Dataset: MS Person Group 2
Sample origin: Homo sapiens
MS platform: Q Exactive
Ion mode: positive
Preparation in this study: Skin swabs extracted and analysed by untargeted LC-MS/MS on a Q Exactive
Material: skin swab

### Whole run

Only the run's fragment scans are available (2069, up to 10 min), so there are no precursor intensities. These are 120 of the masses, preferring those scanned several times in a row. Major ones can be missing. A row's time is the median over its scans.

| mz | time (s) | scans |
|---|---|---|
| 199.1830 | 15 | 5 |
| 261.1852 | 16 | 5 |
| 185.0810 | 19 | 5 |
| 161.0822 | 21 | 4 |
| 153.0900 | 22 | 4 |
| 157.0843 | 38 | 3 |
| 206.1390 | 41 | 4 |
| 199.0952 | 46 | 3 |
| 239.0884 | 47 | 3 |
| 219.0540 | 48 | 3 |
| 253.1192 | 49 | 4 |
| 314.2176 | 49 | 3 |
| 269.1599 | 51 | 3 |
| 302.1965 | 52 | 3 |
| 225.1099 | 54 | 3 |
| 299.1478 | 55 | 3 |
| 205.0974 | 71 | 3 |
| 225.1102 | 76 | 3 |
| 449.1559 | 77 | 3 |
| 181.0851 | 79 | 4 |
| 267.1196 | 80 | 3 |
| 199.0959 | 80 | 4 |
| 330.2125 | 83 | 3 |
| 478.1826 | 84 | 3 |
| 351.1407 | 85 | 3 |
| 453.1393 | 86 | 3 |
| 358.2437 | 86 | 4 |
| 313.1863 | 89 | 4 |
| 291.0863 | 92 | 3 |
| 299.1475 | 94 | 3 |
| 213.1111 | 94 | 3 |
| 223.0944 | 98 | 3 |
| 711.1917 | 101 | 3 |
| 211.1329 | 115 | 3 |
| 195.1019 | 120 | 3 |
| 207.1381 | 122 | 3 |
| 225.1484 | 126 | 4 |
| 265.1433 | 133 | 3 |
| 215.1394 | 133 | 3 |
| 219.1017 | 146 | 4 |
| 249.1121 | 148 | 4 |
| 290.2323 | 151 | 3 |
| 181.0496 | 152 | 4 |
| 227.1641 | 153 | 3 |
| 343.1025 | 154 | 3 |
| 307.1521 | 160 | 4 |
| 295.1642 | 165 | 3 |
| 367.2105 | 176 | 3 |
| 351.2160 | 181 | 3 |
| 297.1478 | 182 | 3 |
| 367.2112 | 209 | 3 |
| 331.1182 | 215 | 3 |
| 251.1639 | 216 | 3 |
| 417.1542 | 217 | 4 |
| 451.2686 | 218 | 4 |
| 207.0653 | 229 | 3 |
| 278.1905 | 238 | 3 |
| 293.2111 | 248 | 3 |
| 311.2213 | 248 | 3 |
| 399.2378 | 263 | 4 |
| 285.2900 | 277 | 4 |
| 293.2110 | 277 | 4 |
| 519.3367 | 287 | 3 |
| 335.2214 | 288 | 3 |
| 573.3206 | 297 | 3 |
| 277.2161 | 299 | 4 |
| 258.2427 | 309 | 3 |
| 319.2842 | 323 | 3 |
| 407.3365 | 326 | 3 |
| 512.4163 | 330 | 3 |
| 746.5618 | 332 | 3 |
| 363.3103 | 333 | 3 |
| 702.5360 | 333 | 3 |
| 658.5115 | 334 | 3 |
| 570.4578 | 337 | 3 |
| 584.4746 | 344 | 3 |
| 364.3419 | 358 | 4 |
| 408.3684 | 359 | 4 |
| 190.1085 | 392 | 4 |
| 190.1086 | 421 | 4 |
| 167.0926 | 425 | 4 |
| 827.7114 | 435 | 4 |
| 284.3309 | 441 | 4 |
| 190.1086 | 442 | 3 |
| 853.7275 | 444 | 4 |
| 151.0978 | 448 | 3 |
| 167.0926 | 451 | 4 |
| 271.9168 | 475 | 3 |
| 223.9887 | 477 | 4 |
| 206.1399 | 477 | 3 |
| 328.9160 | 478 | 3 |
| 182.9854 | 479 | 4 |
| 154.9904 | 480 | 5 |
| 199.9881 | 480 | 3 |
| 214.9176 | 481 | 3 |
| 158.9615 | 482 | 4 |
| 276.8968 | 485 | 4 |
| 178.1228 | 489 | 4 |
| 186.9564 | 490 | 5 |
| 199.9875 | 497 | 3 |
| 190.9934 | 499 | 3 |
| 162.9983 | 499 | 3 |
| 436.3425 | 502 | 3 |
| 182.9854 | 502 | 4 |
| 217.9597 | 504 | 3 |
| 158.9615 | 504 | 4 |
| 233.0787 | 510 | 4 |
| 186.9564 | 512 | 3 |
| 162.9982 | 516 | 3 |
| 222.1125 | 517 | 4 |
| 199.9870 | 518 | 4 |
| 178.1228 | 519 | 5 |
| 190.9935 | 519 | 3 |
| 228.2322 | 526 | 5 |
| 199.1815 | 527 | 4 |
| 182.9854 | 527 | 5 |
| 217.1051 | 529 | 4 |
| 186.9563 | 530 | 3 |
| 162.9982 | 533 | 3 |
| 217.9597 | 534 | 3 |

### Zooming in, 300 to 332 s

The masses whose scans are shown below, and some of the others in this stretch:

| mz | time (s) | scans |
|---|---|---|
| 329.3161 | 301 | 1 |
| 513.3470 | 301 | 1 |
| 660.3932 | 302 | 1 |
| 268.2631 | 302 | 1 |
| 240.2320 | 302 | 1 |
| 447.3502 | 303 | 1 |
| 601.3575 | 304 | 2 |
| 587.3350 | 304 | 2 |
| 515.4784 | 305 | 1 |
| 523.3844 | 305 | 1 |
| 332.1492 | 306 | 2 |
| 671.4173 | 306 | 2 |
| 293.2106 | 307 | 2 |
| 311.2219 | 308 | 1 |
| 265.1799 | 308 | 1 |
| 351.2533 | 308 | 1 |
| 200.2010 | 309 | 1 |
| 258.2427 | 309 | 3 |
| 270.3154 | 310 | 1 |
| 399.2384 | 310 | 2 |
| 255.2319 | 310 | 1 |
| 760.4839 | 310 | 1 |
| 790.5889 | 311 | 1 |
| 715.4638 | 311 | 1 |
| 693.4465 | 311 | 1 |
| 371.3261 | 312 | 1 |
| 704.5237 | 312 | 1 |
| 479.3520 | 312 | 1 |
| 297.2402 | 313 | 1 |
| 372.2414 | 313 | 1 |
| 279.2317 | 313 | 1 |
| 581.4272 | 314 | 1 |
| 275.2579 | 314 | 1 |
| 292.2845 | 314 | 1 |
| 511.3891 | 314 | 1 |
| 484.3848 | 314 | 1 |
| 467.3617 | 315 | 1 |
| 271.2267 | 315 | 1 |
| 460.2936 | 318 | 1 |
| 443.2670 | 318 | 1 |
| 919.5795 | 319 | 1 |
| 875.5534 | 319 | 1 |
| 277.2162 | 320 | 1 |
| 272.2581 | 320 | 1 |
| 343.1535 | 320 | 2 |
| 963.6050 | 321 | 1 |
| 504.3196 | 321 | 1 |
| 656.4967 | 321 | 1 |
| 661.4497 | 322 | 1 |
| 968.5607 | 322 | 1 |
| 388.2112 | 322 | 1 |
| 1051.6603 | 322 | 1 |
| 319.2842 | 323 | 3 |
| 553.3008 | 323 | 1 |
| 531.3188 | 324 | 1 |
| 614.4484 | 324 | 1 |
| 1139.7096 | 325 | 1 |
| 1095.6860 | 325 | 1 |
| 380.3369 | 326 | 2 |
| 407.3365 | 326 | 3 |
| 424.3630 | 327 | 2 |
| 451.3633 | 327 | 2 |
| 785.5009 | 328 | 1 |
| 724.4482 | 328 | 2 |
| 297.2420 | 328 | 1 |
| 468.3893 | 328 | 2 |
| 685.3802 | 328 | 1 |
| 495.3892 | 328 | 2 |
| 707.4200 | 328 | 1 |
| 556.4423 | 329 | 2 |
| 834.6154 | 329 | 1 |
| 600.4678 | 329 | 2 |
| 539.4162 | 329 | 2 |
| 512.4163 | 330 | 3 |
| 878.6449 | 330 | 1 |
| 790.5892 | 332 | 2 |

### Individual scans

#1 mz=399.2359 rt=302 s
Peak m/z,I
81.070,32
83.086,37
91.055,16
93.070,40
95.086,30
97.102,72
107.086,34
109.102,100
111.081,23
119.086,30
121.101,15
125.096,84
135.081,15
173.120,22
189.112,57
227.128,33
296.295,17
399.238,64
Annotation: Ion formula C21H35O7+; adduct and structure open. May be an in-source fragment.
Peak assignments:
- m/z 399.238 C21H35O7+ precursor
- m/z 227.128 C12H19O4+
- m/z 189.112 C9H17O4+
- m/z 135.081 C9H11O+
- m/z 125.096 C8H13O+
- m/z 121.101 C9H13+
- m/z 119.086 C9H11+
- m/z 111.081 C7H11O+
- m/z 109.102 C8H13+
- m/z 107.086 C8H11+
- m/z 97.102 C7H13+
- m/z 95.086 C7H11+
- m/z 93.070 C7H9+
- m/z 91.055 C7H7+
- m/z 83.086 C6H11+
- m/z 81.070 C6H9+

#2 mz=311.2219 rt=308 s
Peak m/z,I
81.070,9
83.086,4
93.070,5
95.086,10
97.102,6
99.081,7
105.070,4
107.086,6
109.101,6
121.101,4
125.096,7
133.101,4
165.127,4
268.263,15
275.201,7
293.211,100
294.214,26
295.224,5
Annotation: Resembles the [M+H]+ spectrum of FA 18:2;O (m/z 297.2424); the precursor differs by +O -H2. Formula C18H30O4, [M+H]+. The formula is firmer than the structure.
Peak assignments:
- m/z 293.211 C18H29O3+ (loss of H2O)
- m/z 275.201 C18H27O2+ (loss of 2 H2O)
- m/z 165.127 C11H17O+
- m/z 133.101 C10H13+
- m/z 121.101 C9H13+
- m/z 109.101 C8H13+
- m/z 107.086 C8H11+
- m/z 105.070 C8H9+
- m/z 99.081 C6H11O+
- m/z 97.102 C7H13+
- m/z 95.086 C7H11+
- m/z 93.070 C7H9+
- m/z 83.086 C6H11+
- m/z 81.070 C6H9+

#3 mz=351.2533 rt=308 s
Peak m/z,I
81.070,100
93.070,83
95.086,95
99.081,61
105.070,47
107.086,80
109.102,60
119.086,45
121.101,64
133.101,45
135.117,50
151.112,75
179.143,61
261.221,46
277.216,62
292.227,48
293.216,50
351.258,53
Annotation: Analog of FA 18:3;O; mass difference +56.0262, +C3H4O. So [M+H]+ of C21H34O4. The link is tentative.
Peak assignments:
- m/z 277.216 C18H29O2+ (loss of C3H6O2)
- m/z 179.143 C12H19O+
- m/z 151.112 C10H15O+
- m/z 135.117 C10H15+
- m/z 133.101 C10H13+
- m/z 121.101 C9H13+
- m/z 119.086 C9H11+
- m/z 109.102 C8H13+
- m/z 107.086 C8H11+
- m/z 105.070 C8H9+
- m/z 99.081 C6H11O+
- m/z 95.086 C7H11+
- m/z 93.070 C7H9+
- m/z 81.070 C6H9+

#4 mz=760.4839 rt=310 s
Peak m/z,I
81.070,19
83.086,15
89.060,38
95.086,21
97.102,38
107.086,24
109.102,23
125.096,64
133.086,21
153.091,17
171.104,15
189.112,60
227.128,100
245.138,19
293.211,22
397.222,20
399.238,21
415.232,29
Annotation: Likely formula C39H66O13 ([M+NH4]+, ion C39H70NO13+).
Peak assignments:
- m/z 415.232 C21H35O8+
- m/z 399.238 C21H35O7+
- m/z 397.222 C21H33O7+
- m/z 293.211 C18H29O3+
- m/z 245.138 C12H21O5+
- m/z 227.128 C12H19O4+
- m/z 189.112 C9H17O4+
- m/z 171.104 C12H13N+•
- m/z 153.091 C9H13O2+
- m/z 133.086 C6H13O3+
- m/z 125.096 C8H13O+
- m/z 109.102 C8H13+
- m/z 107.086 C8H11+
- m/z 97.102 C7H13+
- m/z 95.086 C7H11+
- m/z 89.060 C4H9O2+
- m/z 83.086 C6H11+
- m/z 81.070 C6H9+

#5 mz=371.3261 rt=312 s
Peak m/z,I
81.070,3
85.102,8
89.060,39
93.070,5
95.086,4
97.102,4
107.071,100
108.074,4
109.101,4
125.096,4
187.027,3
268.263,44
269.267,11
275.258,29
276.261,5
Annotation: Ion formula C21H43N2O3+; adduct and structure open.
Peak assignments:
- m/z 275.258 C16H35O3+ (loss of C5H8N2)
- m/z 268.263 C17H34NO+
- m/z 107.071 C4H11O3+
- m/z 93.070 C7H9+
- m/z 85.102 C6H13+

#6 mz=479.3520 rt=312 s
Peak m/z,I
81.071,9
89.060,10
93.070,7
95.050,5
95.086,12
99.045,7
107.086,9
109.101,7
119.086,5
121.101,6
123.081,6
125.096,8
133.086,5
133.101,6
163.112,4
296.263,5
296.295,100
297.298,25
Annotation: Ion formula probably C24H51N2O5S+.
Possible structures for C24H50N2O5S [M+H]+ (probability):
- 0.44 CCCCCCCCCCCCCCCC(=O)NCCC[N+](C)(C)CC(O)CS(=O)(=O)[O-]
- 0.56 not listed
Peak assignments:
- m/z 296.295 C19H38NO+
- m/z 163.112 C11H15O+
- m/z 133.101 C10H13+
- m/z 125.096 C8H13O+
- m/z 123.081 C8H11O+
- m/z 121.101 C9H13+
- m/z 119.086 C9H11+
- m/z 109.101 C8H13+
- m/z 107.086 C8H11+
- m/z 99.045 C5H7O2+
- m/z 95.086 C7H11+
- m/z 95.050 C6H7O+
- m/z 93.070 C7H9+
- m/z 81.071 C6H9+

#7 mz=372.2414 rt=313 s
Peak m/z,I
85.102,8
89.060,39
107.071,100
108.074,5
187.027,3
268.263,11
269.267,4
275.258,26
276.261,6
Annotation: Likely 2-(2-dodecoxyethoxy)ethyl hydrogen sulfate, CCCCCCCCCCCCOCCOCCOS(=O)(=O)O or a close isomer (C16H34O6S, [M+NH4]+). Class: Organic sulfuric acids and derivatives.
Peak assignments:
- m/z 275.258 C16H35O3+ (loss of H3NO3S)
- m/z 107.071 C4H11O3+
- m/z 89.060 C4H9O2+
- m/z 85.102 C6H13+

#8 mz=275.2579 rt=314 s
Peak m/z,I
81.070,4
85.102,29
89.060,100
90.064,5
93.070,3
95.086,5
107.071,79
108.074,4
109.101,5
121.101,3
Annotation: Likely 2-(2-dodecoxyethoxy)ethanol, CCCCCCCCCCCCOCCOCCO or a close isomer (C16H34O3, [M+H]+). Class: Organooxygen compounds.
Peak assignments:
- m/z 109.101 C8H13+
- m/z 107.071 C4H11O3+
- m/z 95.086 C7H11+
- m/z 85.102 C6H13+
- m/z 81.070 C6H9+

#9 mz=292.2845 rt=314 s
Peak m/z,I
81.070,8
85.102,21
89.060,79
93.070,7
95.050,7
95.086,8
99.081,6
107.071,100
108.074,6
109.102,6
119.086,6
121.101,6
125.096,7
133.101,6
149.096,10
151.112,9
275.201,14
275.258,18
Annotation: Appears at about the same time as scan 8, and the two masses fit one molecule, C16H34O3, as [M+H]+ there and [M+NH4]+ here. The ion is then C16H38NO3+.
Possible structures for C16H34O3 [M+NH4]+ (probability):
- 0.53 2-(2-dodecoxyethoxy)ethanol, CCCCCCCCCCCCOCCOCCO
- 0.04 2-[2-(10-methylundecoxy)ethoxy]ethanol, CC(C)CCCCCCCCCOCCOCCO
- 0.03 2-[2-(9-methylundecoxy)ethoxy]ethanol, CCC(C)CCCCCCCCOCCOCCO
- 0.40 not listed
Peak assignments:
- m/z 275.258 C16H35O3+ (loss of NH3)
- m/z 125.096 C8H13O+
- m/z 121.101 C9H13+
- m/z 109.102 C8H13+
- m/z 107.071 C4H11O3+
- m/z 99.081 C6H11O+
- m/z 95.086 C7H11+
- m/z 93.070 C7H9+
- m/z 85.102 C6H13+
- m/z 81.070 C6H9+

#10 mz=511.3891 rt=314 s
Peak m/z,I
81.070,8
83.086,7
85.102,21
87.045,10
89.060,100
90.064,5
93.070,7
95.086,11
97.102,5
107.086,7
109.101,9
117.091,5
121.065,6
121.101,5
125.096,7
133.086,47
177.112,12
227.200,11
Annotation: By mass alone: 133.086 C6H13O3+, 125.096 C8H13O+, 121.065 C8H9O+, 109.101 C8H13+, 107.086 C8H11+, 97.102 C7H13+, 95.086 C7H11+, 93.070 C7H9+, 89.060 C4H9O2+, 87.045 C4H7O2+, 85.102 C6H13+, 83.086 C6H11+, 81.070 C6H9+. Possible markers: 133.086 (polyethylene glycol unit), 89.060 (polyethylene glycol unit).

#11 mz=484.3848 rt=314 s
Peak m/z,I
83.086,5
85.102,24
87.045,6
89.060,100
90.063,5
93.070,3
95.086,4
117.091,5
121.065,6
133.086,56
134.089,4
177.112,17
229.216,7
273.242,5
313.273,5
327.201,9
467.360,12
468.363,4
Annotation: Likely formula C24H50O8 ([M+NH4]+, ion C24H54NO8+). Class: Organooxygen compounds.
Possible structures for C24H50O8 [M+NH4]+ (probability):
- 0.50 CCCCCCCCCCOCCOCCOCCOCCOCCOCCOCCO
- 0.50 not listed
Peak assignments:
- m/z 467.360 C24H51O8+ (loss of NH3)
- m/z 327.201 C14H31O8+
- m/z 229.216 C14H29O2+
- m/z 177.112 C8H17O4+
- m/z 133.086 C6H13O3+
- m/z 121.065 C8H9O+
- m/z 117.091 C6H13O2+
- m/z 95.086 C7H11+
- m/z 89.060 C4H9O2+
- m/z 87.045 C4H7O2+
- m/z 85.102 C6H13+
- m/z 83.086 C6H11+

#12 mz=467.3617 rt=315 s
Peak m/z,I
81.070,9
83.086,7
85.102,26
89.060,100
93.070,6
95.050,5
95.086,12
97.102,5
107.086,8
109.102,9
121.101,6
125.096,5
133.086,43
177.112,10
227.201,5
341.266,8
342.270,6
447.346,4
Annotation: By mass alone: 133.086 C6H13O3+, 121.101 C9H13+, 109.102 C8H13+, 107.086 C8H11+, 97.102 C7H13+, 95.086 C7H11+, 93.070 C7H9+, 89.060 C4H9O2+, 85.102 C6H13+, 83.086 C6H11+, 81.070 C6H9+. Possible markers: 133.086 (polyethylene glycol unit), 89.060 (polyethylene glycol unit). Candidate ion formulas, none certain: C23H52N2O5P+, score 0.17.

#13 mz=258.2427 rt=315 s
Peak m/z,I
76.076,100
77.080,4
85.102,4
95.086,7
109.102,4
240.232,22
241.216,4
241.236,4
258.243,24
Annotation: Putatively Lauric isopropanolamide (C15H31NO2, [M+H]+): CCCCCCCCCCCC(=O)NCC(C)O The spectrum does not place double bonds or branches. (Lipids and lipid-like molecules / Fatty Acyls).
Peak assignments:
- m/z 258.243 C15H32NO2+ precursor
- m/z 241.216 C15H29O2+ (loss of NH3)
- m/z 240.232 C15H30NO+ (loss of H2O)
- m/z 109.102 C8H13+
- m/z 95.086 C7H11+
- m/z 85.102 C6H13+
- m/z 76.076 C3H10NO+

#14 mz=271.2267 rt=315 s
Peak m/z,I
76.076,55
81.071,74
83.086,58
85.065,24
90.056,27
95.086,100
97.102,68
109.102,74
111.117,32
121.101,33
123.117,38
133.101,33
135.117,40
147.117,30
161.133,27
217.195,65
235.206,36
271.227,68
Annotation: Likely formula C16H30O3 ([M+H]+, ion C16H31O3+).
Peak assignments:
- m/z 271.227 C16H31O3+ precursor
- m/z 235.206 C16H27O+ (loss of 2 H2O)
- m/z 217.195 C16H25+ (loss of 3 H2O)
- m/z 147.117 C11H15+
- m/z 135.117 C10H15+
- m/z 133.101 C10H13+
- m/z 123.117 C9H15+
- m/z 121.101 C9H13+
- m/z 111.117 C8H15+
- m/z 109.102 C8H13+
- m/z 97.102 C7H13+
- m/z 95.086 C7H11+
- m/z 85.065 C5H9O+
- m/z 83.086 C6H11+
- m/z 81.071 C6H9+

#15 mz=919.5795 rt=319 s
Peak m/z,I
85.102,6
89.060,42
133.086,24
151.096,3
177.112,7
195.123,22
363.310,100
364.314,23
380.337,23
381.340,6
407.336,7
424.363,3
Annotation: By mass alone: 133.086 C6H13O3+, 89.060 C4H9O2+, 85.102 C6H13+. Possible markers: 133.086 (polyethylene glycol unit), 89.060 (polyethylene glycol unit).

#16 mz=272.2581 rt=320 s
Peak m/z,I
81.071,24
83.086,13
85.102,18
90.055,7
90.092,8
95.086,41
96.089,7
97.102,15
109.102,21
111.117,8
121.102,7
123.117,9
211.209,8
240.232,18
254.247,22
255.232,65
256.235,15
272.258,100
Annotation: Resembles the [M+H]+ spectrum of Heptadecanoyl Ethanolamide (CCCCCCCCCCCCCCCCC(=O)NCCO, m/z 314.3054); the precursor differs by -C3H6. So [M+H]+ of C16H33NO2. The link is tentative.
Peak assignments:
- m/z 272.258 C16H34NO2+ precursor
- m/z 255.232 C16H31O2+ (loss of NH3)
- m/z 254.247 C16H32NO+ (loss of H2O)
- m/z 123.117 C9H15+
- m/z 121.102 C9H13+
- m/z 111.117 C8H15+
- m/z 109.102 C8H13+
- m/z 97.102 C7H13+
- m/z 95.086 C7H11+
- m/z 90.055 C3H8NO2+
- m/z 85.102 C6H13+
- m/z 83.086 C6H11+
- m/z 81.071 C6H9+

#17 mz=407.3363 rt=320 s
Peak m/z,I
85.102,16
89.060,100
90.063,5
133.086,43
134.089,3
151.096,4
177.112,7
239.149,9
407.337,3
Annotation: Level 3: C22H46O6 | [M+H]+ | Laureth-5 or isomer | CCCCCCCCCCCCOCCOCCOCCOCCOCCO Chain isomers are possible. Belongs to Organic oxygen compounds / Organooxygen compounds.
Peak assignments:
- m/z 407.337 C22H47O6+ precursor
- m/z 239.149 C10H23O6+
- m/z 151.096 C6H15O4+
- m/z 85.102 C6H13+

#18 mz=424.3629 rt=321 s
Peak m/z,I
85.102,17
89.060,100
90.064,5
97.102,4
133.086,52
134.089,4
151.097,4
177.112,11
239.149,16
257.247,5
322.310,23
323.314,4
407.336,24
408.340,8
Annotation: Appears at about the same time as scan 17, and the two masses fit one molecule, C22H46O6, as [M+H]+ there and [M+NH4]+ here. The ion is then C22H50NO6+.
Peak assignments:
- m/z 407.336 C22H47O6+ (loss of NH3)
- m/z 322.310 C21H40NO+
- m/z 239.149 C10H23O6+
- m/z 151.097 C6H15O4+
- m/z 85.102 C6H13+

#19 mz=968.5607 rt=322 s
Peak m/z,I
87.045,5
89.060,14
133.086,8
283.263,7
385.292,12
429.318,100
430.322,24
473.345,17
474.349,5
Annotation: By mass alone: 133.086 C6H13O3+, 89.060 C4H9O2+, 87.045 C4H7O2+.

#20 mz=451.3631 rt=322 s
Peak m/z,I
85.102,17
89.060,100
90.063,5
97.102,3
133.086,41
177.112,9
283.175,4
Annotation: Ion formula C24H51O7+; adduct and structure open. Class: Organooxygen compounds.
Peak assignments:
- m/z 85.102 C6H13+

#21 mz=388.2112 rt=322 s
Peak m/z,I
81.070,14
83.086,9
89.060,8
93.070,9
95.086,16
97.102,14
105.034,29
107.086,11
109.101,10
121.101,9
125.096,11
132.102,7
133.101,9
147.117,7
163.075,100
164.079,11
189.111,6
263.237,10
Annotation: Ion formula C22H30NO5+; adduct and structure open.
Peak assignments:
- m/z 189.111 C9H17O4+
- m/z 163.075 C10H11O2+
- m/z 147.117 C11H15+
- m/z 133.101 C10H13+
- m/z 125.096 C8H13O+
- m/z 121.101 C9H13+
- m/z 109.101 C8H13+
- m/z 107.086 C8H11+
- m/z 105.034 C7H5O+
- m/z 97.102 C7H13+
- m/z 95.086 C7H11+
- m/z 93.070 C7H9+
- m/z 83.086 C6H11+
- m/z 81.070 C6H9+

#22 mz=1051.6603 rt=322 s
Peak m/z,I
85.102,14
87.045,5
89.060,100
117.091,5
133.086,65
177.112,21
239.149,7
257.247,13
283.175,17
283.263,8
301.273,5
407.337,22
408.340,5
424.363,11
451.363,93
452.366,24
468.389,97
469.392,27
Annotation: By mass alone: 133.086 C6H13O3+, 89.060 C4H9O2+, 85.102 C6H13+. Possible markers: 133.086 (polyethylene glycol unit), 89.060 (polyethylene glycol unit).

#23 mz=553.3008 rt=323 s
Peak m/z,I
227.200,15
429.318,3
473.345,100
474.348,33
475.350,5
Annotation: Tentatively CCCCCCCCCCCCOCCOCCOCCOCCOCCOCCOS(=O)(=O)O or a related isomer (C24H50O10S, [M+Na]+). Class: Organic sulfuric acids and derivatives.
Peak assignments:
- m/z 473.345 C24H50NaO7+ (loss of SO3)
- m/z 227.200 C14H27O2+

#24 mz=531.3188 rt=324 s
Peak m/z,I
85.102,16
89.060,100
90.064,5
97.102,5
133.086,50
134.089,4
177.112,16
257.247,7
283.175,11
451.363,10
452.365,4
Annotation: Appears at about the same time as scan 23, and the two masses fit one molecule, C24H50O10S, as [M+Na]+ there and [M+H]+ here. Tentatively CCCCCCCCCCCCOCCOCCOCCOCCOCCOCCOS(=O)(=O)O or a related isomer (C24H50O10S, [M+H]+).
Peak assignments:
- m/z 451.363 C24H51O7+ (loss of SO3)
- m/z 283.175 C12H27O7+
- m/z 257.247 C16H33O2+
- m/z 177.112 C8H17O4+
- m/z 133.086 C6H13O3+
- m/z 97.102 C7H13+
- m/z 89.060 C4H9O2+
- m/z 85.102 C6H13+

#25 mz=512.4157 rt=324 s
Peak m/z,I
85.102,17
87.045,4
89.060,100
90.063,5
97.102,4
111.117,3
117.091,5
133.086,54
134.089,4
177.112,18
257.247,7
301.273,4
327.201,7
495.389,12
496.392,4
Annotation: Ion formula C26H58NO8+; adduct and structure open. Class: Organooxygen compounds.
Peak assignments:
- m/z 495.389 C26H55O8+ (loss of NH3)
- m/z 327.201 C14H31O8+
- m/z 257.247 C16H33O2+
- m/z 177.112 C8H17O4+
- m/z 133.086 C6H13O3+
- m/z 117.091 C6H13O2+
- m/z 97.102 C7H13+
- m/z 89.060 C4H9O2+
- m/z 85.102 C6H13+

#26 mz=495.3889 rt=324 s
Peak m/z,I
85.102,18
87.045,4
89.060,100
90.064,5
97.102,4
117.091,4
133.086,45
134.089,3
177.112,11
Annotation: Level 3: related to the [M+H]+ ion of Laureth-5, CCCCCCCCCCCCOCCOCCOCCOCCOCCO, with +C4H8O2 (+88.0524 Da). Formula C26H54O8, [M+H]+. The scaffold is a hypothesis.
Peak assignments:
- m/z 177.112 C8H17O4+
- m/z 133.086 C6H13O3+
- m/z 117.091 C6H13O2+
- m/z 97.102 C7H13+
- m/z 89.060 C4H9O2+
- m/z 87.045 C4H7O2+
- m/z 85.102 C6H13+

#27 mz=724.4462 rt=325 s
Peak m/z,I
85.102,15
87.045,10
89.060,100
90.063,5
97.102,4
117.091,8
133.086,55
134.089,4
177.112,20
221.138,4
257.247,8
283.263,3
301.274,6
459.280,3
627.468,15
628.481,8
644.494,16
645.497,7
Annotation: By mass alone: 133.086 C6H13O3+, 117.091 C6H13O2+, 89.060 C4H9O2+, 87.045 C4H7O2+, 85.102 C6H13+. Possible markers: 133.086 (polyethylene glycol unit), 89.060 (polyethylene glycol unit).

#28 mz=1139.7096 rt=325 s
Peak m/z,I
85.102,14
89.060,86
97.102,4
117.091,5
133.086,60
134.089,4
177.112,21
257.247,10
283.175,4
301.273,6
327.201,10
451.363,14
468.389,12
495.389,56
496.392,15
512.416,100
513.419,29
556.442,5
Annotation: By mass alone: 133.086 C6H13O3+, 117.091 C6H13O2+, 89.060 C4H9O2+, 85.102 C6H13+. Possible markers: 133.086 (polyethylene glycol unit), 89.060 (polyethylene glycol unit).

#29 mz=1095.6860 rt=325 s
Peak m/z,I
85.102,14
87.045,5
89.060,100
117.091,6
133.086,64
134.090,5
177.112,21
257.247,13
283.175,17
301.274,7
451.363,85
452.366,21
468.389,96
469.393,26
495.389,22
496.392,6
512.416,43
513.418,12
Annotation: By mass alone: 133.086 C6H13O3+, 117.091 C6H13O2+, 89.060 C4H9O2+, 85.102 C6H13+. Possible markers: 133.086 (polyethylene glycol unit), 89.060 (polyethylene glycol unit).

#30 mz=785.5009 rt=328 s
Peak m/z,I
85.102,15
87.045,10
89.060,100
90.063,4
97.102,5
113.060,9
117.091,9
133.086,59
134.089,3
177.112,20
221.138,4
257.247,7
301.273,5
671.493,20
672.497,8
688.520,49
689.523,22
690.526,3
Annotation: By mass alone: 133.086 C6H13O3+, 117.091 C6H13O2+, 113.060 C6H9O2+, 89.060 C4H9O2+, 87.045 C4H7O2+, 85.102 C6H13+. Possible markers: 133.086 (polyethylene glycol unit), 89.060 (polyethylene glycol unit).

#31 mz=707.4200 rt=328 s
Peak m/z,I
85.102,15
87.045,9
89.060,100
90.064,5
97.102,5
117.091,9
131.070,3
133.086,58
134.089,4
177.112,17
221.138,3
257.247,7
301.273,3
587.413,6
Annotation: By mass alone: 133.086 C6H13O3+, 117.091 C6H13O2+, 97.102 C7H13+, 89.060 C4H9O2+, 87.045 C4H7O2+, 85.102 C6H13+. Possible markers: 133.086 (polyethylene glycol unit), 89.060 (polyethylene glycol unit).

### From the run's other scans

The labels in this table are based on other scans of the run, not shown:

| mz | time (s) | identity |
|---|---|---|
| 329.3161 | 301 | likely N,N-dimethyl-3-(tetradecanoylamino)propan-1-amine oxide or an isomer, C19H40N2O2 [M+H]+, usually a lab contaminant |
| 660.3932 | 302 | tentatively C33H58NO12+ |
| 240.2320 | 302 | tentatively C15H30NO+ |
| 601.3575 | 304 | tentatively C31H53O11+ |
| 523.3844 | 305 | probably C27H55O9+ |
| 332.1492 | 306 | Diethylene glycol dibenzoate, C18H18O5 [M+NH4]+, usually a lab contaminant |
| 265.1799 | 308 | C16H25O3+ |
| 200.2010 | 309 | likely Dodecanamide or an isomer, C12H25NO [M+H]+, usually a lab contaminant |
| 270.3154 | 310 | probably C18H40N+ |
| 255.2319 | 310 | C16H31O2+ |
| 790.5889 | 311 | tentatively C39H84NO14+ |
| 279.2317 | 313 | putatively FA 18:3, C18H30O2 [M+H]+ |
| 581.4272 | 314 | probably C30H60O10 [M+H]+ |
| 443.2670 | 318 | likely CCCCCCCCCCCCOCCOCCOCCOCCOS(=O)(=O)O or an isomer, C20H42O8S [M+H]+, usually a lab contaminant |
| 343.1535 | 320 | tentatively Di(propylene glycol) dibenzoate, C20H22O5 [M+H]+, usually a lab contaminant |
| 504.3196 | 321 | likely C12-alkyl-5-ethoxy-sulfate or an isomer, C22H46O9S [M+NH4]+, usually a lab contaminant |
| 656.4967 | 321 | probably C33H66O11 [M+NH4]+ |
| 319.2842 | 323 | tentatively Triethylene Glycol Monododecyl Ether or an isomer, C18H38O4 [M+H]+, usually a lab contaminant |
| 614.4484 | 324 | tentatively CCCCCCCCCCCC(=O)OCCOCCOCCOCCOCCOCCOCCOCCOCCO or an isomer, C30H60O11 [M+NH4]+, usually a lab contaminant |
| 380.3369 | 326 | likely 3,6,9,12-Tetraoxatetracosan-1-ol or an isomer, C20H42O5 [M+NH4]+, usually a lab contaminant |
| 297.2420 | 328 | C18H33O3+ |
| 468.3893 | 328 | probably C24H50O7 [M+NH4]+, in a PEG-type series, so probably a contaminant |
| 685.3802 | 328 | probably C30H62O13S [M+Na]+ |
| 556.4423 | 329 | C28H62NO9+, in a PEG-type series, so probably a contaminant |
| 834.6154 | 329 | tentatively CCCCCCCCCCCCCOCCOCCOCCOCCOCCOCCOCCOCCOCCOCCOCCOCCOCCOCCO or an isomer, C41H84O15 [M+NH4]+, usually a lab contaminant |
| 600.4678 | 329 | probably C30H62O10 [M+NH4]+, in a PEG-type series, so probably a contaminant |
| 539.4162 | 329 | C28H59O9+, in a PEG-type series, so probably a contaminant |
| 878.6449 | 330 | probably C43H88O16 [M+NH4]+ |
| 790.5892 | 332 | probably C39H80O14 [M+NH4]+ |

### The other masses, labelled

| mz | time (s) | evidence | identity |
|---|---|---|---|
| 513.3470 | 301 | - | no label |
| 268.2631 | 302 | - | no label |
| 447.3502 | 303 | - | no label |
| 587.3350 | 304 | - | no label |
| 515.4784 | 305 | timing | probably [2M+H]+ of the molecule that gives 258.2427 (putatively Lauric isopropanolamide or an isomer) |
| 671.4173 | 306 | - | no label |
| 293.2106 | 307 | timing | probably [M+H-H2O]+ of the molecule that gives 311.2219 (C18H30O4) |
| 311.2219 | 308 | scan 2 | probably C18H30O4 [M+H]+ |
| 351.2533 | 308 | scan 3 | probably C21H34O4 [M+H]+ |
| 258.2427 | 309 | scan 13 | putatively Lauric isopropanolamide or an isomer, C15H31NO2 [M+H]+ |
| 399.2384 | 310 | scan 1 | C21H35O7+ |
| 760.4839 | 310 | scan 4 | probably C39H66O13 [M+NH4]+ |
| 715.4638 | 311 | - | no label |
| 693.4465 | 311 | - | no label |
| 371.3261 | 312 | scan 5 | C21H43N2O3+ |
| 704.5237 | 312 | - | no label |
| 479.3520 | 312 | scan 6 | tentatively C24H51N2O5S+ |
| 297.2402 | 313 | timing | probably [M+Na]+ of the molecule that gives 275.2579 (likely 2-(2-dodecoxyethoxy)ethanol or an isomer), usually a lab contaminant |
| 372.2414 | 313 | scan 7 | likely 2-(2-dodecoxyethoxy)ethyl hydrogen sulfate or an isomer, C16H34O6S [M+NH4]+, usually a lab contaminant |
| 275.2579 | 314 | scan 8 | likely 2-(2-dodecoxyethoxy)ethanol or an isomer, C16H34O3 [M+H]+, usually a lab contaminant |
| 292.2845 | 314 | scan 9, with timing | probably [M+NH4]+ of the molecule that gives 275.2579 (likely 2-(2-dodecoxyethoxy)ethanol or an isomer), usually a lab contaminant |
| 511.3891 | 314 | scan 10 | no label |
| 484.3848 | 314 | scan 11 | probably C24H50O8 [M+NH4]+ |
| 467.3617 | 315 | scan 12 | no label |
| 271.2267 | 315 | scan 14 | probably C16H30O3 [M+H]+ |
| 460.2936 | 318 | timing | probably [M+NH4]+ of the molecule that gives 443.2670 (likely CCCCCCCCCCCCOCCOCCOCCOCCOS(=O)(=O)O or an isomer), usually a lab contaminant |
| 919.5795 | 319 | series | probably an ethoxylated polymer, one of a series with steps of C2H4O |
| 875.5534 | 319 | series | probably an ethoxylated polymer, one of a series with steps of C2H4O |
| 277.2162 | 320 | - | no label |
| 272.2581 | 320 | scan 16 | probably C16H33NO2 [M+H]+ |
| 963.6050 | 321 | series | probably an ethoxylated polymer, one of a series with steps of C2H4O |
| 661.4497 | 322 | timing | probably [M+Na]+ of the molecule that gives 656.4967 (C33H66O11) |
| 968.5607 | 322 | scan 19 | no label |
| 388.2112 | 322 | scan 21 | C22H30NO5+ |
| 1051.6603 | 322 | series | probably an ethoxylated polymer, one of a series with steps of C2H4O |
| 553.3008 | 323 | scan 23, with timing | probably [M+Na]+ of the molecule that gives 531.3188 (tentatively CCCCCCCCCCCCOCCOCCOCCOCCOCCOCCOS(=O)(=O)O or an isomer), usually a lab contaminant |
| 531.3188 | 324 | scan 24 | tentatively CCCCCCCCCCCCOCCOCCOCCOCCOCCOCCOS(=O)(=O)O or an isomer, C24H50O10S [M+H]+, usually a lab contaminant |
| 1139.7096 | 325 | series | probably an ethoxylated polymer, one of a series with steps of C2H4O |
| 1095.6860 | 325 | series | probably an ethoxylated polymer, one of a series with steps of C2H4O |
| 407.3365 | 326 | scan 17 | tentatively Laureth-5 or an isomer, C22H46O6 [M+H]+, usually a lab contaminant |
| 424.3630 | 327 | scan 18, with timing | probably [M+NH4]+ of the molecule that gives 407.3365 (tentatively Laureth-5 or an isomer), usually a lab contaminant |
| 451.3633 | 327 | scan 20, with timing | probably [M+H]+ of the molecule that gives 468.3893 (C24H50O7), in a PEG-type series, so probably a contaminant |
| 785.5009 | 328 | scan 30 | no label |
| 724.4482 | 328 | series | probably an ethoxylated polymer, one of a series with steps of C2H4O |
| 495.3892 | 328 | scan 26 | probably C26H54O8 [M+H]+, in a PEG-type series, so probably a contaminant |
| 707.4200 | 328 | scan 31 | no label |
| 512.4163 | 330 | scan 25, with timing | probably [M+NH4]+ of the molecule that gives 495.3892 (C26H54O8), in a PEG-type series, so probably a contaminant |

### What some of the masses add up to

- At 308 s, 2 masses probably come from one molecule, C18H30O4: 311.2219 [M+H]+ and 293.2106 [M+H-H2O]+.
- At 309 s, 2 masses probably come from one molecule, putatively Lauric isopropanolamide or an isomer (C15H31NO2): 258.2427 [M+H]+ and 515.4784 [2M+H]+.
- At 314 s, 3 masses probably come from one molecule, likely 2-(2-dodecoxyethoxy)ethanol or an isomer (C16H34O3), usually a lab contaminant: 275.2579 [M+H]+, 297.2402 [M+Na]+ and 292.2845 [M+NH4]+.
- At 318 s, 2 masses probably come from one molecule, likely CCCCCCCCCCCCOCCOCCOCCOCCOS(=O)(=O)O or an isomer (C20H42O8S), usually a lab contaminant: 443.2670 [M+H]+ and 460.2936 [M+NH4]+.
- At 321 s, 2 masses probably come from one molecule, C33H66O11: 656.4967 [M+NH4]+ and 661.4497 [M+Na]+.
- At 324 s, 2 masses probably come from one molecule, tentatively CCCCCCCCCCCCOCCOCCOCCOCCOCCOCCOS(=O)(=O)O or an isomer (C24H50O10S), usually a lab contaminant: 531.3188 [M+H]+ and 553.3008 [M+Na]+.
- At 326 s, 2 masses probably come from one molecule, tentatively Laureth-5 or an isomer (C22H46O6), usually a lab contaminant: 407.3365 [M+H]+ and 424.3630 [M+NH4]+.
- At 328 s, 2 masses probably come from one molecule, C24H50O7, in a PEG-type series, so probably a contaminant: 468.3893 [M+NH4]+ and 451.3633 [M+H]+.
- At 328 s, 2 masses probably come from one molecule, C26H54O8, in a PEG-type series, so probably a contaminant: 495.3892 [M+H]+ and 512.4163 [M+NH4]+.